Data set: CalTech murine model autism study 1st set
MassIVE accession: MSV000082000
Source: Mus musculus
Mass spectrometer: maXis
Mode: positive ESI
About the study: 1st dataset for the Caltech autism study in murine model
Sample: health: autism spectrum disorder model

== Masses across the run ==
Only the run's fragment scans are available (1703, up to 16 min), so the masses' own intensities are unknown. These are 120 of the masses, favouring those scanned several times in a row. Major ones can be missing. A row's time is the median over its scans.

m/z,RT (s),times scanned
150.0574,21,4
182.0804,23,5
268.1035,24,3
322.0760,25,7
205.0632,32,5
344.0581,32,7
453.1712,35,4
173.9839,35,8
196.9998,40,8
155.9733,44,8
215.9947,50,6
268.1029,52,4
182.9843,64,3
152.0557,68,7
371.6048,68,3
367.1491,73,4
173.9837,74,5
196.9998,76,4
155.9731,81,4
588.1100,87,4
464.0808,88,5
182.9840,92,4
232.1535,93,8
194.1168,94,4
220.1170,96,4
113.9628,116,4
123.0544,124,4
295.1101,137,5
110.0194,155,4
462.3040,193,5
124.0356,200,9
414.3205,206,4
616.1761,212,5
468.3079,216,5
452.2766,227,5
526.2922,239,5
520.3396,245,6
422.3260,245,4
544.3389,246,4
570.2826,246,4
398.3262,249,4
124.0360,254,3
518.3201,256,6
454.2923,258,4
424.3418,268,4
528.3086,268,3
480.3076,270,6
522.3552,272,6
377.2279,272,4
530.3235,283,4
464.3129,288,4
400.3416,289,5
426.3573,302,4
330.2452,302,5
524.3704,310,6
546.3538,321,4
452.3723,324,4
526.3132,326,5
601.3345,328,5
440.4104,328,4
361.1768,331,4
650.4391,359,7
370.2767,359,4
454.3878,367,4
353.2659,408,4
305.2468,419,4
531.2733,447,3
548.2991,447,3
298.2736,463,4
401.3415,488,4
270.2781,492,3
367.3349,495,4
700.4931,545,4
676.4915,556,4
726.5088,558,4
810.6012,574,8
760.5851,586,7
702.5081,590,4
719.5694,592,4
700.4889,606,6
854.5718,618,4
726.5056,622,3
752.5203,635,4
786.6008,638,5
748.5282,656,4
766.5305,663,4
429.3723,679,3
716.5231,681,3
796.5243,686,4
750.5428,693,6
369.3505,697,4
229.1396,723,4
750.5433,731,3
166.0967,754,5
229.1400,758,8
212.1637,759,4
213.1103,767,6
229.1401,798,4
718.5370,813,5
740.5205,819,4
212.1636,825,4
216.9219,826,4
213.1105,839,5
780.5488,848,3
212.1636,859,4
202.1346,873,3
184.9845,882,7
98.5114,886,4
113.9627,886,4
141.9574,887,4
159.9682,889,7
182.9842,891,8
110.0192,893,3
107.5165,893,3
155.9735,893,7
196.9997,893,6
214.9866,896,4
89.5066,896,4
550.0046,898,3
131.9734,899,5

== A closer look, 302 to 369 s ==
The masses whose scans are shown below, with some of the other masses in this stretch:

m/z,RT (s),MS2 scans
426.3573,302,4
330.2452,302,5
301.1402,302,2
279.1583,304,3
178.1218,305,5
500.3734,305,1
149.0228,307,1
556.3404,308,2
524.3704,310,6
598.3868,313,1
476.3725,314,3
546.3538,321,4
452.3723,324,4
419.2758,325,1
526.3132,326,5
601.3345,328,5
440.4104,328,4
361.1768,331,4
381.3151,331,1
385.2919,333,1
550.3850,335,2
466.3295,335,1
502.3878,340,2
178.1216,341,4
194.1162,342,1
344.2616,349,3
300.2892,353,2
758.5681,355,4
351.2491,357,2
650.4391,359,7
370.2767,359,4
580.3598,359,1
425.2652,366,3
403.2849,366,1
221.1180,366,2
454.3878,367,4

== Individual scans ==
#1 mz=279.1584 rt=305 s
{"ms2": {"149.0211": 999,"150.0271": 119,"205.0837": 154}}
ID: Likely formula C16H22O4 ([M+H]+, ion C16H23O4+). Much of the strong signal is not assigned to this ion.

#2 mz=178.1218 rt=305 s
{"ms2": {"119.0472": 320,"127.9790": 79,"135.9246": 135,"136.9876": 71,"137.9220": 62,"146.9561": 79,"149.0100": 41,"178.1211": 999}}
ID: Tentative composition C11H16NO+. A better scan would help confirm this.

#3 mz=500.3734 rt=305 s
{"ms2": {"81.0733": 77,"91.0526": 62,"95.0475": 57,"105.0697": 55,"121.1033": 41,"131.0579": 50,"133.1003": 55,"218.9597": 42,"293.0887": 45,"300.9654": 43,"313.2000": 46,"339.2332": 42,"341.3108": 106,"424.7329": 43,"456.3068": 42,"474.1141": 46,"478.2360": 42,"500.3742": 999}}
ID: By mass alone: 133.1003 C10H13+, 105.0697 C8H9+.

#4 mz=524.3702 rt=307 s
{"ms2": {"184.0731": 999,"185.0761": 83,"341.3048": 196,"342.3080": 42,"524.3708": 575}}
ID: Ion formula C26H55NO7P+; adduct and structure open. Class: Glycerophospholipids.
Peak assignments: 524.3708 precursor; 341.3048 C21H41O3+; 184.0731 C5H15NO4P+

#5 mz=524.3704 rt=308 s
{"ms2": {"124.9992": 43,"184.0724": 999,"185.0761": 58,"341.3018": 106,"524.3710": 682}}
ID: Ion formula C26H55NO7P+; adduct and structure open. Class: Glycerophospholipids.
Peak assignments: 524.3710 precursor; 341.3018 C21H41O3+; 184.0724 C5H15NO4P+; 124.9992 C2H6O4P+

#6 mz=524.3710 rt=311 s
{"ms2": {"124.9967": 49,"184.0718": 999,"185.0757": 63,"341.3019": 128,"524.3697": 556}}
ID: Ion formula C26H55NO7P+; adduct and structure open.
Peak assignments: 524.3697 precursor; 341.3019 C21H41O3+; 184.0718 C5H15NO4P+

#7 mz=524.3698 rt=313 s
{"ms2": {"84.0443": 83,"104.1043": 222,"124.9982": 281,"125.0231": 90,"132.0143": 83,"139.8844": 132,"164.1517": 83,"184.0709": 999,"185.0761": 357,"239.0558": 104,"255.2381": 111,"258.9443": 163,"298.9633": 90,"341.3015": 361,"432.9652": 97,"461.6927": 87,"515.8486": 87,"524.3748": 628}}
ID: By mass alone: 125.0231 C6H5O3+, 84.0443 C4H6NO+.

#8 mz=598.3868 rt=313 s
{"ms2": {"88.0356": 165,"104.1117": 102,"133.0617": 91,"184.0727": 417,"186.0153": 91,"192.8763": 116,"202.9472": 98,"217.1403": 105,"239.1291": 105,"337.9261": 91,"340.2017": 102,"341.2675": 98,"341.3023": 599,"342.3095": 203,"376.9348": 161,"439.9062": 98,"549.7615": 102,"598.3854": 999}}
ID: Tentative composition C32H57NO7P+. A better scan would help confirm this.

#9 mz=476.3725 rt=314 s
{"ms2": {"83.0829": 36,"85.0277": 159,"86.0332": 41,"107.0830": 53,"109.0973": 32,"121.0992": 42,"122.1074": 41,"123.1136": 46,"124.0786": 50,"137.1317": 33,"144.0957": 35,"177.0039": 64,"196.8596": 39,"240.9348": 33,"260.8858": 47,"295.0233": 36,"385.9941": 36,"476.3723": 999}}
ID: Tentative composition C29H50NO4+.

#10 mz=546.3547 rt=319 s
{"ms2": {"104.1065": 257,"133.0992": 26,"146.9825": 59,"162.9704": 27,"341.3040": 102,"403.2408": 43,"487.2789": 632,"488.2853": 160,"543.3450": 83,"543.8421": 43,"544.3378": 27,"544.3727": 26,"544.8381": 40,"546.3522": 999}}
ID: Level 3: C26H54NO7P | [M+Na]+ | LPC 18:0 or isomer.
Peak assignments: 546.3522 precursor; 487.2789 C23H45NaO7P+ loss of C3H9N; 341.3040 C21H41O3+; 146.9825 C4H4O4P+; 104.1065 C5H14NO+

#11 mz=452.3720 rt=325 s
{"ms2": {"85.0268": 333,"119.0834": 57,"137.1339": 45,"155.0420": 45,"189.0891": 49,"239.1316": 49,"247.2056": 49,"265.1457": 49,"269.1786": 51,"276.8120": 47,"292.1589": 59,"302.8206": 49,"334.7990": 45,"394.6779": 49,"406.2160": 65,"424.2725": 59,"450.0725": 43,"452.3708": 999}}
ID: Tentative composition C27H50NO4+. A better scan would help confirm this.

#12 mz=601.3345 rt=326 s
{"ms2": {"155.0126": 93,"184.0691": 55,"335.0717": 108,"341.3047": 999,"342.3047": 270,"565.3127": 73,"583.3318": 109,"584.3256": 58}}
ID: Likely the lipid LPI 18:0 (C27H53O12P, [M+H]+).
Peak assignments: 565.3127 C27H50O10P+ loss of 2 H2O; 341.3047 C21H41O3+; 335.0717 C9H20O11P+

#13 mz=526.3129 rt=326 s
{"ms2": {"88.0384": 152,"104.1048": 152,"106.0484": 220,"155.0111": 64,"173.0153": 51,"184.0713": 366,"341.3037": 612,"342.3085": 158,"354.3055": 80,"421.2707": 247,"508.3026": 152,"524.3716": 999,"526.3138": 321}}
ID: Ion formula C24H49NO9P+; adduct and structure open. Class: Glycerophospholipids.
Peak assignments: 526.3138 precursor; 508.3026 C24H47NO8P+ loss of H2O; 421.2707 C21H42O6P+; 341.3037 C21H41O3+; 184.0713 C5H15NO4P+; 106.0484 C3H8NO3+; 88.0384 C3H6NO2+

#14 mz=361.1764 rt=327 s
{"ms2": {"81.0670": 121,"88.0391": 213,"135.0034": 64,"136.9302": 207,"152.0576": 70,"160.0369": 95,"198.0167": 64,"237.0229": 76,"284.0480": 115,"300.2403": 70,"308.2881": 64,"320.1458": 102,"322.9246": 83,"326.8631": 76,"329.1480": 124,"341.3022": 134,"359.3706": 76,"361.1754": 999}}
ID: Losses from the precursor: CH4O to 329.1480. By mass alone: 88.0391 C3H6NO2+.

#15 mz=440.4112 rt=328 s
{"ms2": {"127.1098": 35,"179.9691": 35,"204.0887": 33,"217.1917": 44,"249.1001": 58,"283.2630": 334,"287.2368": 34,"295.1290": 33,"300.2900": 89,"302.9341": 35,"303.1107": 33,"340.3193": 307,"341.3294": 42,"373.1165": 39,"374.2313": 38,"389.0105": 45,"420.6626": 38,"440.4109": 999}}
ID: Tentative composition C27H54NO3+. A better scan would help confirm this.
Peak assignments: 440.4109 precursor; 340.3193 C21H42NO2+; 300.2900 C18H38NO2+; 283.2630 C18H35O2+

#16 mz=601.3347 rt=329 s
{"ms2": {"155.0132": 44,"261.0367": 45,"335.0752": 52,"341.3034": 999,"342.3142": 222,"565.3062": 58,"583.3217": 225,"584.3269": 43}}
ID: A weak lead: LPI 18:0, C27H53O12P, [M+H]+. A better scan would help confirm this.
Peak assignments: 583.3217 C27H52O11P+ loss of H2O; 341.3034 C21H41O3+

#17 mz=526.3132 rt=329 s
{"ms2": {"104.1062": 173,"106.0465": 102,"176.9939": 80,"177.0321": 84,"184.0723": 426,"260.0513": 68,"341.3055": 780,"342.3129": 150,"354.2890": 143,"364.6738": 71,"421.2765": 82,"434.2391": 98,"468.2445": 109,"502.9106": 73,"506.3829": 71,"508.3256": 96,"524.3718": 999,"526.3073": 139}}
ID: Tentative composition C24H49NO9P+. Class: Glycerophospholipids.
Peak assignments: 526.3073 precursor; 341.3055 C21H41O3+; 260.0513 C6H15NO8P+; 184.0723 C5H15NO4P+; 176.9939 C5H6O5P+; 104.1062 C5H14NO+

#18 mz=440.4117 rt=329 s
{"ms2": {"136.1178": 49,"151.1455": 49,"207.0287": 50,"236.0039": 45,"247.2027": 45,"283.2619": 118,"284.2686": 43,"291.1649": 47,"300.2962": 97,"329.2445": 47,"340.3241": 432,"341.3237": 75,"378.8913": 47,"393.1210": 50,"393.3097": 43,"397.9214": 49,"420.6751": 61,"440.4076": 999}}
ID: Tentative composition C27H54NO3+. A better scan would help confirm this.

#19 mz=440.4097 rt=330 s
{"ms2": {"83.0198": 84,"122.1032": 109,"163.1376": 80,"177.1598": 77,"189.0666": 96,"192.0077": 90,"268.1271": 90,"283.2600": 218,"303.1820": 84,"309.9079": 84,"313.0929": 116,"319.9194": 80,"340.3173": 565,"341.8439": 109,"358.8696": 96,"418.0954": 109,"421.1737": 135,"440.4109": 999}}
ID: Tentative composition C27H54NO3+. A better scan would help confirm this.

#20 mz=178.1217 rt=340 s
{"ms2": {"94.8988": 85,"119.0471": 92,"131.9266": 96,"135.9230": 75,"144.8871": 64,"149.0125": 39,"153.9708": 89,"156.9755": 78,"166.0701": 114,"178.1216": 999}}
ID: Tentative composition C11H16NO+. A better scan would help confirm this.

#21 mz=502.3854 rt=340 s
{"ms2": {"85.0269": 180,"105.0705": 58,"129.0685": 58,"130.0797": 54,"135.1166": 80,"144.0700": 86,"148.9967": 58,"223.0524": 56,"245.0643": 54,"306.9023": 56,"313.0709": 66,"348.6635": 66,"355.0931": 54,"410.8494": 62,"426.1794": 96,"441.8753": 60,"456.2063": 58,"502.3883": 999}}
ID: By mass alone: 135.1166 C10H15+, 129.0685 C10H9+.

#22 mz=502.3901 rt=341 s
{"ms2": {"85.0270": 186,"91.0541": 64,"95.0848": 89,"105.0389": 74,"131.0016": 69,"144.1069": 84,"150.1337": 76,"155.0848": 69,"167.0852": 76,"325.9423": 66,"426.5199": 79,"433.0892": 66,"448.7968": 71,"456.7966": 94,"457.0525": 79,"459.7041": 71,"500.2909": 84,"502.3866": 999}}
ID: By mass alone: 155.0848 C12H11+, 95.0848 C7H11+, 91.0541 C7H7+.

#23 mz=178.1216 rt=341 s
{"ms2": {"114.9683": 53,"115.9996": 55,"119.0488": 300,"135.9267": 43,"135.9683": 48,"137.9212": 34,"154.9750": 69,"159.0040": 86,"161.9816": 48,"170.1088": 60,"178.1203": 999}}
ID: Tentative composition C11H16NO+.

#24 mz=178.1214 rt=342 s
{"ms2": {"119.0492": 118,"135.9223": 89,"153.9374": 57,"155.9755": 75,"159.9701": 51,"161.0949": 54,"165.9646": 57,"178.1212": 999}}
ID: Tentative composition C11H16NO+. A better scan would help confirm this.

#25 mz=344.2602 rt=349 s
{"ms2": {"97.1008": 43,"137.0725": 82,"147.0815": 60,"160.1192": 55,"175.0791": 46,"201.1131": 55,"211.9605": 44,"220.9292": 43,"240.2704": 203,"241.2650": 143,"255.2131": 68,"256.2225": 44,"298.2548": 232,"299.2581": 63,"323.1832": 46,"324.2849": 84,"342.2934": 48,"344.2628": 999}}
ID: Losses from the precursor: CH2O2 to 298.2548. By mass alone: 97.1008 C7H13+.

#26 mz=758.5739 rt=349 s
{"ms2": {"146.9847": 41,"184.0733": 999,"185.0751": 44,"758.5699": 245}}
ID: A weak lead: PC 34:2, C42H80NO8P, [M+H]+.
Peak assignments: 758.5699 precursor; 184.0733 C5H15NO4P+

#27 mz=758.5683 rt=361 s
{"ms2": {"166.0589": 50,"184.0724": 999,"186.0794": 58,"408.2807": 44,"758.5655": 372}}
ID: Fragments are those of a phosphatidylcholine. Mass fits PC 34:2, C42H80NO8P, as [M+H]+. Sum composition; the individual chains are not resolved.
Peak assignments: 758.5655 precursor; 184.0724 C5H15NO4P+

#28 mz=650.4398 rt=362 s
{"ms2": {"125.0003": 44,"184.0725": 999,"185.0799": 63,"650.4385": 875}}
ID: Ion formula C33H65NO9P+; adduct and structure open. Class: Glycerophospholipids.
Peak assignments: 650.4385 precursor; 185.0799 C9H13O4+; 184.0725 C5H15NO4P+

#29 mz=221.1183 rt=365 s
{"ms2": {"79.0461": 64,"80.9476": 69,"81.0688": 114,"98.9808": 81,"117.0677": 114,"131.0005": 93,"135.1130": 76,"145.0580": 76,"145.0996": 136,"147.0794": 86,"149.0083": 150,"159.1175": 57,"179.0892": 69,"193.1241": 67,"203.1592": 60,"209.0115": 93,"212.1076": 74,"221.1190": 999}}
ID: Losses from the precursor: CO to 193.1241.

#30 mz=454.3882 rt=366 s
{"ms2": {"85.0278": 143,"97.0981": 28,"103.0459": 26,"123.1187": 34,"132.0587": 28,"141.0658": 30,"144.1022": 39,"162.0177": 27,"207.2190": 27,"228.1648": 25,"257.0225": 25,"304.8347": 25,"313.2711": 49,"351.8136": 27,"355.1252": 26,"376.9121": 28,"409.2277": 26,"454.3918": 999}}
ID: acylcarnitine; CAR 20:1; C27H51NO4; [M+H]+.
Peak assignments: 454.3918 precursor; 313.2711 C19H37O3+; 144.1022 C7H14NO2+; 85.0278 C4H5O2+

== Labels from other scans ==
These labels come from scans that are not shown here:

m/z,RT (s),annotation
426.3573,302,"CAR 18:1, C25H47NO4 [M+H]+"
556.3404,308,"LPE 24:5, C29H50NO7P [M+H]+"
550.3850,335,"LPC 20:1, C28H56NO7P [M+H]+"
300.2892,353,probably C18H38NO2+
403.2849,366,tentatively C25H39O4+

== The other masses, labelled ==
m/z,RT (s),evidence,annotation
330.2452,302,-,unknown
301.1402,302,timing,probably [M+Na]+ of the molecule that gives 279.1583 (C16H22O4)
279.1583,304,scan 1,probably C16H22O4 [M+H]+ (the spectrum may be mixed)
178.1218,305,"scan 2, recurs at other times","tentatively C11H16NO+ (perhaps background, or a peak's tail)"
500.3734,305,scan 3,unknown
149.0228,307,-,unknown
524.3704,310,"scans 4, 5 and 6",C26H55NO7P+
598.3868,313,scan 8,tentatively C32H57NO7P+
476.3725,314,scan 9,tentatively C29H50NO4+
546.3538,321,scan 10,"tentatively LPC 18:0 or an isomer, C26H54NO7P [M+Na]+"
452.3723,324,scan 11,tentatively C27H50NO4+
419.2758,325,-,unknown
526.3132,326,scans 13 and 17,C24H49NO9P+
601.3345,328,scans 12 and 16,"likely LPI 18:0, C27H53O12P [M+H]+"
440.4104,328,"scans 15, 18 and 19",tentatively C27H54NO3+
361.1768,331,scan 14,unknown
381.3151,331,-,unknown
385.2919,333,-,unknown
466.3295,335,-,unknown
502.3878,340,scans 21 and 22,unknown
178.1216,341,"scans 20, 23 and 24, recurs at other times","tentatively C11H16NO+ (perhaps background, or a peak's tail)"
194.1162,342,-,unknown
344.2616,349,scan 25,unknown
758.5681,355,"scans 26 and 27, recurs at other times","PC 34:2, C42H80NO8P [M+H]+ (perhaps background, or a peak's tail)"
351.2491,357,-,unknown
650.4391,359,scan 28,C33H65NO9P+
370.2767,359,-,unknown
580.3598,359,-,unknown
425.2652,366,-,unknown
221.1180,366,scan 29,unknown
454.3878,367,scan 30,"CAR 20:1, C27H51NO4 [M+H]+"

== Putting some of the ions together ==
- At 304 s, 2 masses probably come from one molecule, C16H22O4: 279.1583 [M+H]+ and 301.1402 [M+Na]+.